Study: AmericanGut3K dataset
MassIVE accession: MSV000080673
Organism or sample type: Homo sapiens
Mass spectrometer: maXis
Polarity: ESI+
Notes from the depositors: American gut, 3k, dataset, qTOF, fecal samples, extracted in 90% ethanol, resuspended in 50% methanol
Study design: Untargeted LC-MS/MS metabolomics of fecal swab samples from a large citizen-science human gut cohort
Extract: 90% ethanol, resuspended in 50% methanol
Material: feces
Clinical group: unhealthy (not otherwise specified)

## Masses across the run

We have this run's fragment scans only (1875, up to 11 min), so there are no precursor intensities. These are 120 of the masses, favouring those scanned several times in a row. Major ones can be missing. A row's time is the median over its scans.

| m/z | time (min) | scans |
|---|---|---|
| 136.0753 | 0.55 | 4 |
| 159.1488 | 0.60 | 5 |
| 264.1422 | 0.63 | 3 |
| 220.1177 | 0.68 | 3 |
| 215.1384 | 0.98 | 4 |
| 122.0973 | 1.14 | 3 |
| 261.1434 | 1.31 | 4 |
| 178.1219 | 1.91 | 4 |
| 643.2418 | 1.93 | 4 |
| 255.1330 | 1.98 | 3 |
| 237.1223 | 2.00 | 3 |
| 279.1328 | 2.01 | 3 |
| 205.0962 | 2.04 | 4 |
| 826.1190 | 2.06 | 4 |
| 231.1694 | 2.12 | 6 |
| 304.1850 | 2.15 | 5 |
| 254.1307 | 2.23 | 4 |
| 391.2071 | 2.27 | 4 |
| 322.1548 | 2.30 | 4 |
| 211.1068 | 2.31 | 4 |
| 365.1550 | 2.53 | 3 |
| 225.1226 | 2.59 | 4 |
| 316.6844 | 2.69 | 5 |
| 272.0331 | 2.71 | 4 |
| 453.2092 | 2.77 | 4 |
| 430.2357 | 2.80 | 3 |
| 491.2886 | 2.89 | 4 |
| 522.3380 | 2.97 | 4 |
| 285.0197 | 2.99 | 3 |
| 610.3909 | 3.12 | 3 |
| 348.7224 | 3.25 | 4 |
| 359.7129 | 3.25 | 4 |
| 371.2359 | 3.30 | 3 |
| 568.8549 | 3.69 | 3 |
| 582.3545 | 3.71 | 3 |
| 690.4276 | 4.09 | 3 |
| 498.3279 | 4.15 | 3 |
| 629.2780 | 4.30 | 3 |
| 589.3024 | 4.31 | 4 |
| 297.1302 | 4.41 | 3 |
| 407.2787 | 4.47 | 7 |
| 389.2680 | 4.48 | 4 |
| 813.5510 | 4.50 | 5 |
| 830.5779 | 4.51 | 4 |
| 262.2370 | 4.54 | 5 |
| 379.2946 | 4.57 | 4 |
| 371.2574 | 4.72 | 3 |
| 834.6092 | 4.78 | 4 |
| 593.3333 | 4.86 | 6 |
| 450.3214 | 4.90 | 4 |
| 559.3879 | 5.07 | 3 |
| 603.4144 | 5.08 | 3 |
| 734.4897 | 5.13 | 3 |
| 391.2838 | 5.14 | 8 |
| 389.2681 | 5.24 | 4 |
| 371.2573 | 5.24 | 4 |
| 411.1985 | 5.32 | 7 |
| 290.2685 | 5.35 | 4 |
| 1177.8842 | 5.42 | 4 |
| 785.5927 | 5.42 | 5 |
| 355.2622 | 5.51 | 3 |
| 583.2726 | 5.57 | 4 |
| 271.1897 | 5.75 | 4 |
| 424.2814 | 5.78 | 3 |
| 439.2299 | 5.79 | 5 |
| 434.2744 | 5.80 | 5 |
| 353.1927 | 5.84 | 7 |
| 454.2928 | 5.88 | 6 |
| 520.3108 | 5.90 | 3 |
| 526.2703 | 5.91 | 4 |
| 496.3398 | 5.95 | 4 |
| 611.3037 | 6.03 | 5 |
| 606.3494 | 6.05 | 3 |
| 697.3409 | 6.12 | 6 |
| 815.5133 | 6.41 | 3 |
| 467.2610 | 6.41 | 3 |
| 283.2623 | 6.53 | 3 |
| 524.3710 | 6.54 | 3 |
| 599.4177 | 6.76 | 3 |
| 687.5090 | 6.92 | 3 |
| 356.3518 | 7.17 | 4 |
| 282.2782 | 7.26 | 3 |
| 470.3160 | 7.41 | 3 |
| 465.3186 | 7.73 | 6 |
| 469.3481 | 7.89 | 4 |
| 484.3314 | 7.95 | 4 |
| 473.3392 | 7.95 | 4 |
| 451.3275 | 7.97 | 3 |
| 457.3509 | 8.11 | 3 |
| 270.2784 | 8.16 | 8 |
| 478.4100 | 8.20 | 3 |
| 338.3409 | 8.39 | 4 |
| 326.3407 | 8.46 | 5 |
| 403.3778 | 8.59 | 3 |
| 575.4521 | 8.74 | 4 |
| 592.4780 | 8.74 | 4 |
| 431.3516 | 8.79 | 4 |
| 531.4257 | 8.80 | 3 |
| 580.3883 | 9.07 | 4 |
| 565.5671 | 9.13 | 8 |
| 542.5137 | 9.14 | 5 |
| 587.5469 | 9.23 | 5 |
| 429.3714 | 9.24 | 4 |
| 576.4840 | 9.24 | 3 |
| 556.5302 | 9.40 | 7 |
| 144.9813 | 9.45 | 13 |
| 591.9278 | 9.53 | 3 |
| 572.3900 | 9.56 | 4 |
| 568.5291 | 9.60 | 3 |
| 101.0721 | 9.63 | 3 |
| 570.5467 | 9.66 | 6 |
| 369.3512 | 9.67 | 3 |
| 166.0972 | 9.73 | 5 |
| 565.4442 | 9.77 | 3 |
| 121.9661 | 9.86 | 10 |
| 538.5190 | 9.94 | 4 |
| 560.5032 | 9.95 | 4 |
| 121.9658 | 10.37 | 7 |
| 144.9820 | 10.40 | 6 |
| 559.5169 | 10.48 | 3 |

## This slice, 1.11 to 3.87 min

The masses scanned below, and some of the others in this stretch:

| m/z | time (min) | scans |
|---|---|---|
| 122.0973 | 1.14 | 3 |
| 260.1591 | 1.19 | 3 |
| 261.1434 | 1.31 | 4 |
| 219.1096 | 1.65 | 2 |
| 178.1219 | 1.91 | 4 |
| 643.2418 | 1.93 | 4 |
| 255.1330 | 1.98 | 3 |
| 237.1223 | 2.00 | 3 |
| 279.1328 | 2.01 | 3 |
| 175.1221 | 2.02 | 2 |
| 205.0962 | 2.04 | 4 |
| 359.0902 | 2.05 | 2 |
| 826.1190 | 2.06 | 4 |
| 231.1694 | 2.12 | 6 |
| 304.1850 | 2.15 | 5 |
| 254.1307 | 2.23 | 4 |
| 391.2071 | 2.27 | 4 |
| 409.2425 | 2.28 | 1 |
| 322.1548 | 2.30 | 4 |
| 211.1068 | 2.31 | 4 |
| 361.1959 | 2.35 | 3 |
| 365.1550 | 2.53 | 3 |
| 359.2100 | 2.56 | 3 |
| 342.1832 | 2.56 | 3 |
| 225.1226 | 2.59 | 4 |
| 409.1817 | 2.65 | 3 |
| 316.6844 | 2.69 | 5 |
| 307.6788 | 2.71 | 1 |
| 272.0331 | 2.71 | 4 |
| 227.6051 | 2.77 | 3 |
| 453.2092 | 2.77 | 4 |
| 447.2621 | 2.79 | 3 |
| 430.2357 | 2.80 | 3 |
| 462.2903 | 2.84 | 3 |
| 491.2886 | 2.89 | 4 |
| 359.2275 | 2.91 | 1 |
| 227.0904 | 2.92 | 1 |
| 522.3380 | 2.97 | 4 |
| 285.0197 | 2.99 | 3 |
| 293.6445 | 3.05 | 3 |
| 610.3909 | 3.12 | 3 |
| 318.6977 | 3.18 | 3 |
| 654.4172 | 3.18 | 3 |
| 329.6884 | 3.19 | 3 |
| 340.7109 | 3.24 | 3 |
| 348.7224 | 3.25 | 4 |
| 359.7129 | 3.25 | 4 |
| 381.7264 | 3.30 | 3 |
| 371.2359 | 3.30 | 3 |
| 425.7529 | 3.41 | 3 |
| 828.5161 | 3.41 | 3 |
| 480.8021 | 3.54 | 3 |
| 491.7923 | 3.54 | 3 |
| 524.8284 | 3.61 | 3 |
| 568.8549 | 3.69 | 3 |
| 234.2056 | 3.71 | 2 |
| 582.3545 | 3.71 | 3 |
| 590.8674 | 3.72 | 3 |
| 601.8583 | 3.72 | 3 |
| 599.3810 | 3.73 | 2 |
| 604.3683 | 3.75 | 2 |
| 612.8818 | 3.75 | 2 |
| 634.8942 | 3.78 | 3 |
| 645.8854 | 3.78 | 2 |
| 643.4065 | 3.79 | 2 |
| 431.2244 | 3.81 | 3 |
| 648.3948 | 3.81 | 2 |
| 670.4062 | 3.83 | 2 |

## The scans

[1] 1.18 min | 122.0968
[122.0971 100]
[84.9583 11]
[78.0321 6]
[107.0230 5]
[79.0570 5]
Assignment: Best ion formula, uncertain: C8H12N+.

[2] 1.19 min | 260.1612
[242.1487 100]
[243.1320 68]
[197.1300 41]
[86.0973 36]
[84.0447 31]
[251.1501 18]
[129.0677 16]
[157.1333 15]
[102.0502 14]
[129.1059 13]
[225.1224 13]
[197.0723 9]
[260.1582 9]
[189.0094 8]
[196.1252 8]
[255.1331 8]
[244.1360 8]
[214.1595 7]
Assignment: Likely formula C11H21N3O4 ([M+H]+, ion C11H22N3O4+). This scan alone may not settle the call.
Peak formulas, by exact mass: m/z 260.1582 C11H22N3O4+ precursor; m/z 243.1320 C11H19N2O4+ loss of NH3; m/z 242.1487 C11H20N3O3+ loss of H2O; m/z 225.1224 C11H17N2O3+ loss of H2O + NH3; m/z 157.1333 C8H17N2O+; m/z 86.0973 C5H12N+; m/z 84.0447 C4H6NO+
Possible structures for C11H21N3O4 [M+H]+ (probability): 9% Gln-Ile, CCC(C)C(NC(=O)C(N)CCC(N)=O)C(=O)O; 5% Gln-Leu, CC(C)CC(NC(=O)C(N)CCC(N)=O)C(=O)O; 86% other

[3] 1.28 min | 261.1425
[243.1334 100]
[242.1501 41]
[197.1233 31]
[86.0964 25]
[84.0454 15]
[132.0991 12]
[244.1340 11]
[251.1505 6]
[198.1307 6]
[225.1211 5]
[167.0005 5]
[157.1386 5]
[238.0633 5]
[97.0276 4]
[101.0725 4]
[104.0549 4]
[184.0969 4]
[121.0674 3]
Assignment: Likely formula C11H20N2O5 ([M+H]+, ion C11H21N2O5+). This scan alone may not settle the call.
Peak formulas, by exact mass: m/z 243.1334 C11H19N2O4+ loss of H2O; m/z 225.1211 C11H17N2O3+ loss of 2 H2O; m/z 97.0276 C5H5O2+; m/z 86.0964 C5H12N+; m/z 84.0454 C4H6NO+

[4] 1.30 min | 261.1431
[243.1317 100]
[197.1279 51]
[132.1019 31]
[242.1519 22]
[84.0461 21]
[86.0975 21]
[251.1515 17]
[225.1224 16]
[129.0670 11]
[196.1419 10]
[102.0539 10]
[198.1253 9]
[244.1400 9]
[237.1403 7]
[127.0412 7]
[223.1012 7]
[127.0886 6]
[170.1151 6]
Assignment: Likely formula C11H20N2O5 ([M+H]+, ion C11H21N2O5+). This scan alone may not settle the call.
Peak formulas, by exact mass: m/z 243.1317 C11H19N2O4+ loss of H2O; m/z 225.1224 C11H17N2O3+ loss of 2 H2O; m/z 197.1279 C10H17N2O2+ loss of CH2O2 + H2O; m/z 132.1019 C6H14NO2+; m/z 102.0539 C4H8NO2+

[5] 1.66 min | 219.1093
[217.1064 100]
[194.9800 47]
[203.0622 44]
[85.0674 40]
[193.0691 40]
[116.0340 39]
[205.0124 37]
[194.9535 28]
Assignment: Best ion formula, uncertain: C10H16N2NaO2+. This ion alone may not settle the call.

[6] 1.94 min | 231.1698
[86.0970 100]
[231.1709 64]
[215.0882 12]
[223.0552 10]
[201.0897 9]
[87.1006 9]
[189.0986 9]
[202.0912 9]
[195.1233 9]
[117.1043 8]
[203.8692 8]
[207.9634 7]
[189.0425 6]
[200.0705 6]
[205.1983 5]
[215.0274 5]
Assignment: Likely formula C11H22N2O3 ([M+H]+, ion C11H23N2O3+). This scan alone may not settle the call.
Peak formulas, by exact mass: m/z 231.1709 C11H23N2O3+ precursor; m/z 86.0970 C5H12N+

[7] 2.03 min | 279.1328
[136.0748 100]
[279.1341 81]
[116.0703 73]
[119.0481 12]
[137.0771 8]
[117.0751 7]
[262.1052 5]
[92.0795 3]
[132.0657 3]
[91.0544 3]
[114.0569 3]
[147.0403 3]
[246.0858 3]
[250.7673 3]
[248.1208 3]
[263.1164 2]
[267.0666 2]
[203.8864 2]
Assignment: Formula C14H18N2O4, ion [M+H]+. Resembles tyrosyl-proline (NC(Cc1ccc(O)cc1)C(=O)N1CCCC1C(=O)O) but not peak for peak; possibly an isomer.
Peak formulas, by exact mass: m/z 279.1341 C14H19N2O4+ precursor; m/z 262.1052 C14H16NO4+ loss of NH3; m/z 147.0403 C4H7N2O4+; m/z 136.0748 C8H10NO+; m/z 119.0481 C8H7O+; m/z 116.0703 C5H10NO2+; m/z 91.0544 C7H7+

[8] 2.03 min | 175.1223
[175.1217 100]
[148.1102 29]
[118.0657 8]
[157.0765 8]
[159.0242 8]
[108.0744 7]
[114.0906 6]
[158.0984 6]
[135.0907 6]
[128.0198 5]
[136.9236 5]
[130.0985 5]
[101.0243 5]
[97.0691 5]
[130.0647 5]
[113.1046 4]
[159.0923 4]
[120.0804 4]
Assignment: Best ion formula, uncertain: C11H15N2+. Possibly formed in the source.

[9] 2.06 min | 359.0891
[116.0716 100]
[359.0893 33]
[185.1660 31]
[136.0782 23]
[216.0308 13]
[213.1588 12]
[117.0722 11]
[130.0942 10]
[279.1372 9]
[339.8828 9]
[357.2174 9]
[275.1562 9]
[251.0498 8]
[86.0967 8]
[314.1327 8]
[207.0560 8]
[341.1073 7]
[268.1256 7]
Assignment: Likely formula C14H18N2O7S ([M+H]+, ion C14H19N2O7S+).

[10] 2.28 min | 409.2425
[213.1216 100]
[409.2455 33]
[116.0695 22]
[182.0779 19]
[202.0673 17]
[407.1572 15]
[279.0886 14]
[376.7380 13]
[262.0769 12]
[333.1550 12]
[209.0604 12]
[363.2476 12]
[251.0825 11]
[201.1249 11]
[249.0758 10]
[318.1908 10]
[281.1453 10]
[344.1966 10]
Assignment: By mass alone: 116.0695 C5H10NO2+.

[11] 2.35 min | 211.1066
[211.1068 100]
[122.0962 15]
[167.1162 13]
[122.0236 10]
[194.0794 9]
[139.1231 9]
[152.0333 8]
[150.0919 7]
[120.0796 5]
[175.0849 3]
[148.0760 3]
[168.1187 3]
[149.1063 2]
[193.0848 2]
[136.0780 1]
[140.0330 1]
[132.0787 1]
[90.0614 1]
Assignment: Likely formula C10H14N2O3 ([M+H]+, ion C10H15N2O3+).
Peak formulas, by exact mass: m/z 211.1068 C10H15N2O3+ precursor; m/z 194.0794 C10H12NO3+ loss of NH3; m/z 175.0849 C10H11N2O+ loss of 2 H2O; m/z 167.1162 C9H15N2O+ loss of CO2; m/z 152.0333 C7H6NO3+ loss of C3H9N; m/z 150.0919 C9H12NO+ loss of CH3NO2; m/z 149.1063 C9H13N2+ loss of CH2O3; m/z 148.0760 C9H10NO+ loss of CH5NO2; m/z 140.0330 C6H6NO3+ loss of C4H9N; m/z 139.1231 C8H15N2+ loss of C2O3; m/z 122.0962 C8H12N+ loss of C2H3NO3; m/z 122.0236 C6H4NO2+ loss of C4H11NO; m/z 120.0796 C8H10N+ loss of C2H5NO3
Possible structures for C10H14N2O3 [M+H]+ (probability): 17% NCCCCn1c(C=O)ccc1C(=O)O (in silico); 83% other

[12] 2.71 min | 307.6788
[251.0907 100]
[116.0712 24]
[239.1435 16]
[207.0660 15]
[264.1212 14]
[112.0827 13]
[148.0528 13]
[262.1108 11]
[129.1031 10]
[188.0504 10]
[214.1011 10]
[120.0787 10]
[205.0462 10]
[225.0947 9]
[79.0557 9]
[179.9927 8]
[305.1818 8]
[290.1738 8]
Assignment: Not annotated.

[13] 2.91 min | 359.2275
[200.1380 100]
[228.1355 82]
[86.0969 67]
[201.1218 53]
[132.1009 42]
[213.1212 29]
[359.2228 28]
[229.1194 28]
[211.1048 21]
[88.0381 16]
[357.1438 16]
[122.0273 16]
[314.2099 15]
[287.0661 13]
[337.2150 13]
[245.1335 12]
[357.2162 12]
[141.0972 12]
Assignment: By mass alone: 88.0381 C3H6NO2+, 86.0969 C5H12N+. Possible markers: 86.0969 (leucine or isoleucine immonium).

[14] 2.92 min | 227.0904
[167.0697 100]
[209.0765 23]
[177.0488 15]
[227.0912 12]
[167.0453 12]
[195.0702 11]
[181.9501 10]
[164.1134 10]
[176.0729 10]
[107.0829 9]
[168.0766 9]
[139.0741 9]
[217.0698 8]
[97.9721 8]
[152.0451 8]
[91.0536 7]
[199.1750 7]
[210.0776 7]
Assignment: Likely formula C11H14O5 ([M+H]+, ion C11H15O5+).
Peak formulas, by exact mass: m/z 227.0912 C11H15O5+ precursor; m/z 167.0697 C9H11O3+ loss of C2H4O2; m/z 139.0741 C8H11O2+ loss of C3H4O3; m/z 91.0536 C7H7+

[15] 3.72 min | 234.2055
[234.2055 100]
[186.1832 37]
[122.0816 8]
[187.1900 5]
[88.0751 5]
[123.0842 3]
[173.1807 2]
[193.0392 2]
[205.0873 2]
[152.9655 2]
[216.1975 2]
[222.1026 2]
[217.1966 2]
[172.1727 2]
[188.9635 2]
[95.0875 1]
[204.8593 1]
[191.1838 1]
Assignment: The ion is C12H28NO3+. This scan alone may not settle the call.
Peak formulas, by exact mass: m/z 234.2055 C12H28NO3+ precursor; m/z 186.1832 C11H24NO+ loss of CH4O2; m/z 122.0816 C4H12NO3+; m/z 88.0751 C4H10NO+
Possible structures for C12H27NO3 [M+H]+ (probability): 20% N,N-bis(2-hydroxyethyl)octan-1-amine oxide, CCCCCCCC[N+]([O-])(CCO)CCO; 80% other

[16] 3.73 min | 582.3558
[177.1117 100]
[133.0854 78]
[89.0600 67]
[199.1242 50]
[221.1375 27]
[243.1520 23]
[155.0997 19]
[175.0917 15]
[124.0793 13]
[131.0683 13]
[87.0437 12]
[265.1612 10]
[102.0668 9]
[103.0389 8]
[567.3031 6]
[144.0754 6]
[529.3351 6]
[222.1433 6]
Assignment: By mass alone: 144.0754 C5H10N3O2+, 103.0389 C4H7O3+, 89.0600 C4H9O2+, 87.0437 C4H7O2+. Possible markers: 89.0600 (polyethylene glycol unit).

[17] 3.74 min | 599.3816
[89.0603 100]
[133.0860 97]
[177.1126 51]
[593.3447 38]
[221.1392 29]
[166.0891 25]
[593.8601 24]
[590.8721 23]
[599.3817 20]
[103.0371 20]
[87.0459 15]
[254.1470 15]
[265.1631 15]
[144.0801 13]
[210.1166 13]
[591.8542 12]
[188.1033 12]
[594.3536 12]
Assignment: By mass alone: 144.0801 C10H10N+, 89.0603 C4H9O2+. Possible markers: 89.0603 (polyethylene glycol unit).

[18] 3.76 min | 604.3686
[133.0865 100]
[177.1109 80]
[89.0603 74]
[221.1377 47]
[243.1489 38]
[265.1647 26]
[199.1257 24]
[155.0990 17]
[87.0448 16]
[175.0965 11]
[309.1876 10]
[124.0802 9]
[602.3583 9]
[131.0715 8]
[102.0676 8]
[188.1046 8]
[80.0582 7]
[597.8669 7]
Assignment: Best ion formula, uncertain: C30H54NO11+. This scan alone may not settle the call.
Peak formulas, by exact mass: m/z 309.1876 C14H29O7+; m/z 265.1647 C12H25O6+; m/z 221.1377 C10H21O5+; m/z 175.0965 C8H15O4+; m/z 133.0865 C6H13O3+; m/z 89.0603 C4H9O2+; m/z 87.0448 C4H7O2+

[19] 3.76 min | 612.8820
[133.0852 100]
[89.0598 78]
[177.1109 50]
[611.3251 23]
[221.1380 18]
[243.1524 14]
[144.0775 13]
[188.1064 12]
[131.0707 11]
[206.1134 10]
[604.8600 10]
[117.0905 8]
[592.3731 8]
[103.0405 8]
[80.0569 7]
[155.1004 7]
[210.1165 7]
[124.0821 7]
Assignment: By mass alone: 89.0598 C4H9O2+. Possible markers: 89.0598 (polyethylene glycol unit).

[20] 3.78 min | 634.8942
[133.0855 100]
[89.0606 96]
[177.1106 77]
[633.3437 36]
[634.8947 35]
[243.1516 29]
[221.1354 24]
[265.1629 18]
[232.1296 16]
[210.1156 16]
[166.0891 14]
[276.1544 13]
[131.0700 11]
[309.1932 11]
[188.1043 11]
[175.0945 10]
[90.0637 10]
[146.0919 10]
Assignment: By mass alone: 89.0606 C4H9O2+. Possible markers: 89.0606 (polyethylene glycol unit).

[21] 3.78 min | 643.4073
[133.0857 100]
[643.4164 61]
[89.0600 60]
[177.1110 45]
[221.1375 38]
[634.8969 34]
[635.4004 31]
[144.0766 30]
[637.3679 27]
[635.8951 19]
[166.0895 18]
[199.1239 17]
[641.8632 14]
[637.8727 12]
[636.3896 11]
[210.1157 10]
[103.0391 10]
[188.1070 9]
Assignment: Best ion formula, uncertain: C38H57O8+. The selected precursor is its M+2 isotope peak.

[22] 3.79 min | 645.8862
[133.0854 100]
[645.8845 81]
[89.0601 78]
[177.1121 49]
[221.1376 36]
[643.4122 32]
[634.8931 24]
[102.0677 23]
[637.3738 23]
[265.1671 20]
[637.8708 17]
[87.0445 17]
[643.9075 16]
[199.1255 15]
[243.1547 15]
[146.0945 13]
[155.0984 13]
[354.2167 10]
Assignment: By mass alone: 89.0601 C4H9O2+, 87.0445 C4H7O2+. Possible markers: 89.0601 (polyethylene glycol unit).

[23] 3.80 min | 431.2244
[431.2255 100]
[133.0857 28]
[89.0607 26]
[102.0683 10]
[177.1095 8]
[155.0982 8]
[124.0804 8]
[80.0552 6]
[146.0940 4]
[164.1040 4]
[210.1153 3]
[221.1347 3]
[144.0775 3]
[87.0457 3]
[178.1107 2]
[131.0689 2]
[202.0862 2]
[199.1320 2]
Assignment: Best ion formula, uncertain: C19H36NaO9+. This ion alone may not settle the call.
Peak formulas, by exact mass: m/z 431.2255 C19H36NaO9+ precursor; m/z 199.1320 C11H19O3+; m/z 133.0857 C6H13O3+; m/z 131.0689 C6H11O3+; m/z 89.0607 C4H9O2+

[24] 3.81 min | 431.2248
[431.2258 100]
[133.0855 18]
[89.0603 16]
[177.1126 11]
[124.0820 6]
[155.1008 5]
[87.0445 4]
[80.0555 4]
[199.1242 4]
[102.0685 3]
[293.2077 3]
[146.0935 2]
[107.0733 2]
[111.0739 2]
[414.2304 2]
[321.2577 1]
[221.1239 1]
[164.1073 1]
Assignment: By mass alone: 164.1073 C10H14NO+, 89.0603 C4H9O2+, 87.0445 C4H7O2+. Possible markers: 89.0603 (polyethylene glycol unit).

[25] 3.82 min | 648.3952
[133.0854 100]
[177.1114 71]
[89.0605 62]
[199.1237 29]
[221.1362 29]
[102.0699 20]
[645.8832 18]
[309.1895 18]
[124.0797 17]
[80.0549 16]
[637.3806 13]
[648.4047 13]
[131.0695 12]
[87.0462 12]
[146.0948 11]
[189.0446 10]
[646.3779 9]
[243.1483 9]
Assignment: Best ion formula, uncertain: C32H58NO12+. This scan alone may not settle the call.
Peak formulas, by exact mass: m/z 309.1895 C14H29O7+; m/z 221.1362 C10H21O5+; m/z 146.0948 C10H12N+; m/z 133.0854 C6H13O3+; m/z 131.0695 C6H11O3+; m/z 89.0605 C4H9O2+

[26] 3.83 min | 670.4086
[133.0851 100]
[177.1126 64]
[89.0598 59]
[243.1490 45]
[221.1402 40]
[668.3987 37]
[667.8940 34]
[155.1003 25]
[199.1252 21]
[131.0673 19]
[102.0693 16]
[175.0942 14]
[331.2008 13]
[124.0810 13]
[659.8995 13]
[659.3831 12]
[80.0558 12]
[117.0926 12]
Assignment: By mass alone: 89.0598 C4H9O2+. Possible markers: 89.0598 (polyethylene glycol unit).

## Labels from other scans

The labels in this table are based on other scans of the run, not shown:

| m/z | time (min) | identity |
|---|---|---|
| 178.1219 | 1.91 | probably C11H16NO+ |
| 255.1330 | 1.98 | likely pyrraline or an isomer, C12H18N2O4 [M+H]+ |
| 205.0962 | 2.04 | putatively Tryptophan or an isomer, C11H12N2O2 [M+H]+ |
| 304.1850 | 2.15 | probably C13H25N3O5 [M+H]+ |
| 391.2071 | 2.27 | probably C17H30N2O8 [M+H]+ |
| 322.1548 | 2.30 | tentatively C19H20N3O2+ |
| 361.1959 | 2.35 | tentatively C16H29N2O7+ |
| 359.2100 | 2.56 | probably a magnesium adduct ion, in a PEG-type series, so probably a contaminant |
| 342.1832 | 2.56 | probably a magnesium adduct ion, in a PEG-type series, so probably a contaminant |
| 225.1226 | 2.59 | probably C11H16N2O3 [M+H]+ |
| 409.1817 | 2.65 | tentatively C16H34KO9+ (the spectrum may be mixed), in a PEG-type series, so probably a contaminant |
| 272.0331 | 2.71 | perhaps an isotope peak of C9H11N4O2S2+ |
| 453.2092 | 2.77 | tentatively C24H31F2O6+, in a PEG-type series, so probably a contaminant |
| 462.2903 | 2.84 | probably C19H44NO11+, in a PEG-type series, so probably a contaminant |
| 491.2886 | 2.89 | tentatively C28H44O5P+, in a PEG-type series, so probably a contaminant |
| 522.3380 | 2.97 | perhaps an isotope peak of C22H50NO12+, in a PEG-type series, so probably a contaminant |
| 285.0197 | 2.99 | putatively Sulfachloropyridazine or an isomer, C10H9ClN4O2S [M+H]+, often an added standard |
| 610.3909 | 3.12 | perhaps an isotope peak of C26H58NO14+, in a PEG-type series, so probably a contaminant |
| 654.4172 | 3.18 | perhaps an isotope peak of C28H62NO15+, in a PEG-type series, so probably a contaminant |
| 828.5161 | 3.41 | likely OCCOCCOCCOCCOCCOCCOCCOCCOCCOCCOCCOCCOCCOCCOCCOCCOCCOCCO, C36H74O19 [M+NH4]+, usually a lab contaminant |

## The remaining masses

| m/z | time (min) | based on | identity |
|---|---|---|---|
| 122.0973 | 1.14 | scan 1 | tentatively C8H12N+ |
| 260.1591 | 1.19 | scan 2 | probably C11H21N3O4 [M+H]+ |
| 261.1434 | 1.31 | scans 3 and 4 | probably C11H20N2O5 [M+H]+ |
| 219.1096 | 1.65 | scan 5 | tentatively C10H16N2NaO2+ |
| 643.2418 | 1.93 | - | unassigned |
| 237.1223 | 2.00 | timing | probably [M+H-H2O]+ of the molecule that gives 255.1330 (likely pyrraline or an isomer) |
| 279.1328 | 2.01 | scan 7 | tentatively tyrosyl-proline or an isomer, C14H18N2O4 [M+H]+ |
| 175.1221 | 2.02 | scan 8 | tentatively C11H15N2+ |
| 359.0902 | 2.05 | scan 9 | probably C14H18N2O7S [M+H]+ |
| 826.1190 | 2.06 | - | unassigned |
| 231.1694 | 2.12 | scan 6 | probably C11H22N2O3 [M+H]+ |
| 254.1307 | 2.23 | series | likely an ethoxylated polymer, one of a series 44.026 Da apart in neutral mass |
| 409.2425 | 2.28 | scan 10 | unassigned |
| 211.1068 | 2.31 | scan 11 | probably C10H14N2O3 [M+H]+ |
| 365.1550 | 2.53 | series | likely an ethoxylated polymer, one of a series 44.026 Da apart in neutral mass |
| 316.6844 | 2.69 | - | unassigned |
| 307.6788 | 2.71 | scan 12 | unassigned |
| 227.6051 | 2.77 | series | likely an ethoxylated polymer, one of a series 44.026 Da apart in neutral mass |
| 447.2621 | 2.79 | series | likely an ethoxylated polymer, one of a series 44.026 Da apart in neutral mass |
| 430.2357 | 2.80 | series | likely an ethoxylated polymer, one of a series 44.026 Da apart in neutral mass |
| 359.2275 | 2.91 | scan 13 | unassigned |
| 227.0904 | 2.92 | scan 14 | probably C11H14O5 [M+H]+ |
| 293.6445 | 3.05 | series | likely an ethoxylated polymer, one of a series 44.026 Da apart in neutral mass |
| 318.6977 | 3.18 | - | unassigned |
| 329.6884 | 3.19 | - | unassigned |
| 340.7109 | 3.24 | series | likely an ethoxylated polymer, one of a series 44.026 Da apart in neutral mass |
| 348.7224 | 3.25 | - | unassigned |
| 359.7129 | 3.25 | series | likely an ethoxylated polymer, one of a series 44.026 Da apart in neutral mass |
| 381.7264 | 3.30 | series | likely an ethoxylated polymer, one of a series 44.026 Da apart in neutral mass |
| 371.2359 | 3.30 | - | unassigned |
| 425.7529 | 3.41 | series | likely an ethoxylated polymer, one of a series 44.026 Da apart in neutral mass |
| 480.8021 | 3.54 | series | likely an ethoxylated polymer, one of a series 44.026 Da apart in neutral mass |
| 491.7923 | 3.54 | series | likely an ethoxylated polymer, one of a series 44.026 Da apart in neutral mass |
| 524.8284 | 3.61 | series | likely an ethoxylated polymer, one of a series 44.026 Da apart in neutral mass |
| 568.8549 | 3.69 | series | likely an ethoxylated polymer, one of a series 44.026 Da apart in neutral mass |
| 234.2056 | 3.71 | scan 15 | probably C12H28NO3+ |
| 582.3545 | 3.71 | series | likely an ethoxylated polymer, one of a series 44.026 Da apart in neutral mass |
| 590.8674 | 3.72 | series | likely an ethoxylated polymer, one of a series 44.026 Da apart in neutral mass |
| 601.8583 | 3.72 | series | likely an ethoxylated polymer, one of a series 44.026 Da apart in neutral mass |
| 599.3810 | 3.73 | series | likely an ethoxylated polymer, one of a series 44.026 Da apart in neutral mass |
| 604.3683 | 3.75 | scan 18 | tentatively C30H54NO11+, in a PEG-type series, so probably a contaminant |
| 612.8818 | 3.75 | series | likely an ethoxylated polymer, one of a series 44.026 Da apart in neutral mass |
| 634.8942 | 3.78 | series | likely an ethoxylated polymer, one of a series 44.026 Da apart in neutral mass |
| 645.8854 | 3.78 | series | likely an ethoxylated polymer, one of a series 44.026 Da apart in neutral mass |
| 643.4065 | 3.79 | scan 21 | perhaps an isotope peak of C38H57O8+, in a PEG-type series, so probably a contaminant |
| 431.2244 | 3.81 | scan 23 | tentatively C19H36NaO9+ |
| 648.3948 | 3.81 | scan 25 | tentatively C32H58NO12+, in a PEG-type series, so probably a contaminant |
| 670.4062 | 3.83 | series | likely an ethoxylated polymer, one of a series 44.026 Da apart in neutral mass |

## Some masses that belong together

- At 1.98 min, 2 masses probably come from one molecule, likely pyrraline or an isomer (C12H18N2O4): 255.1330 [M+H]+ and 237.1223 [M+H-H2O]+.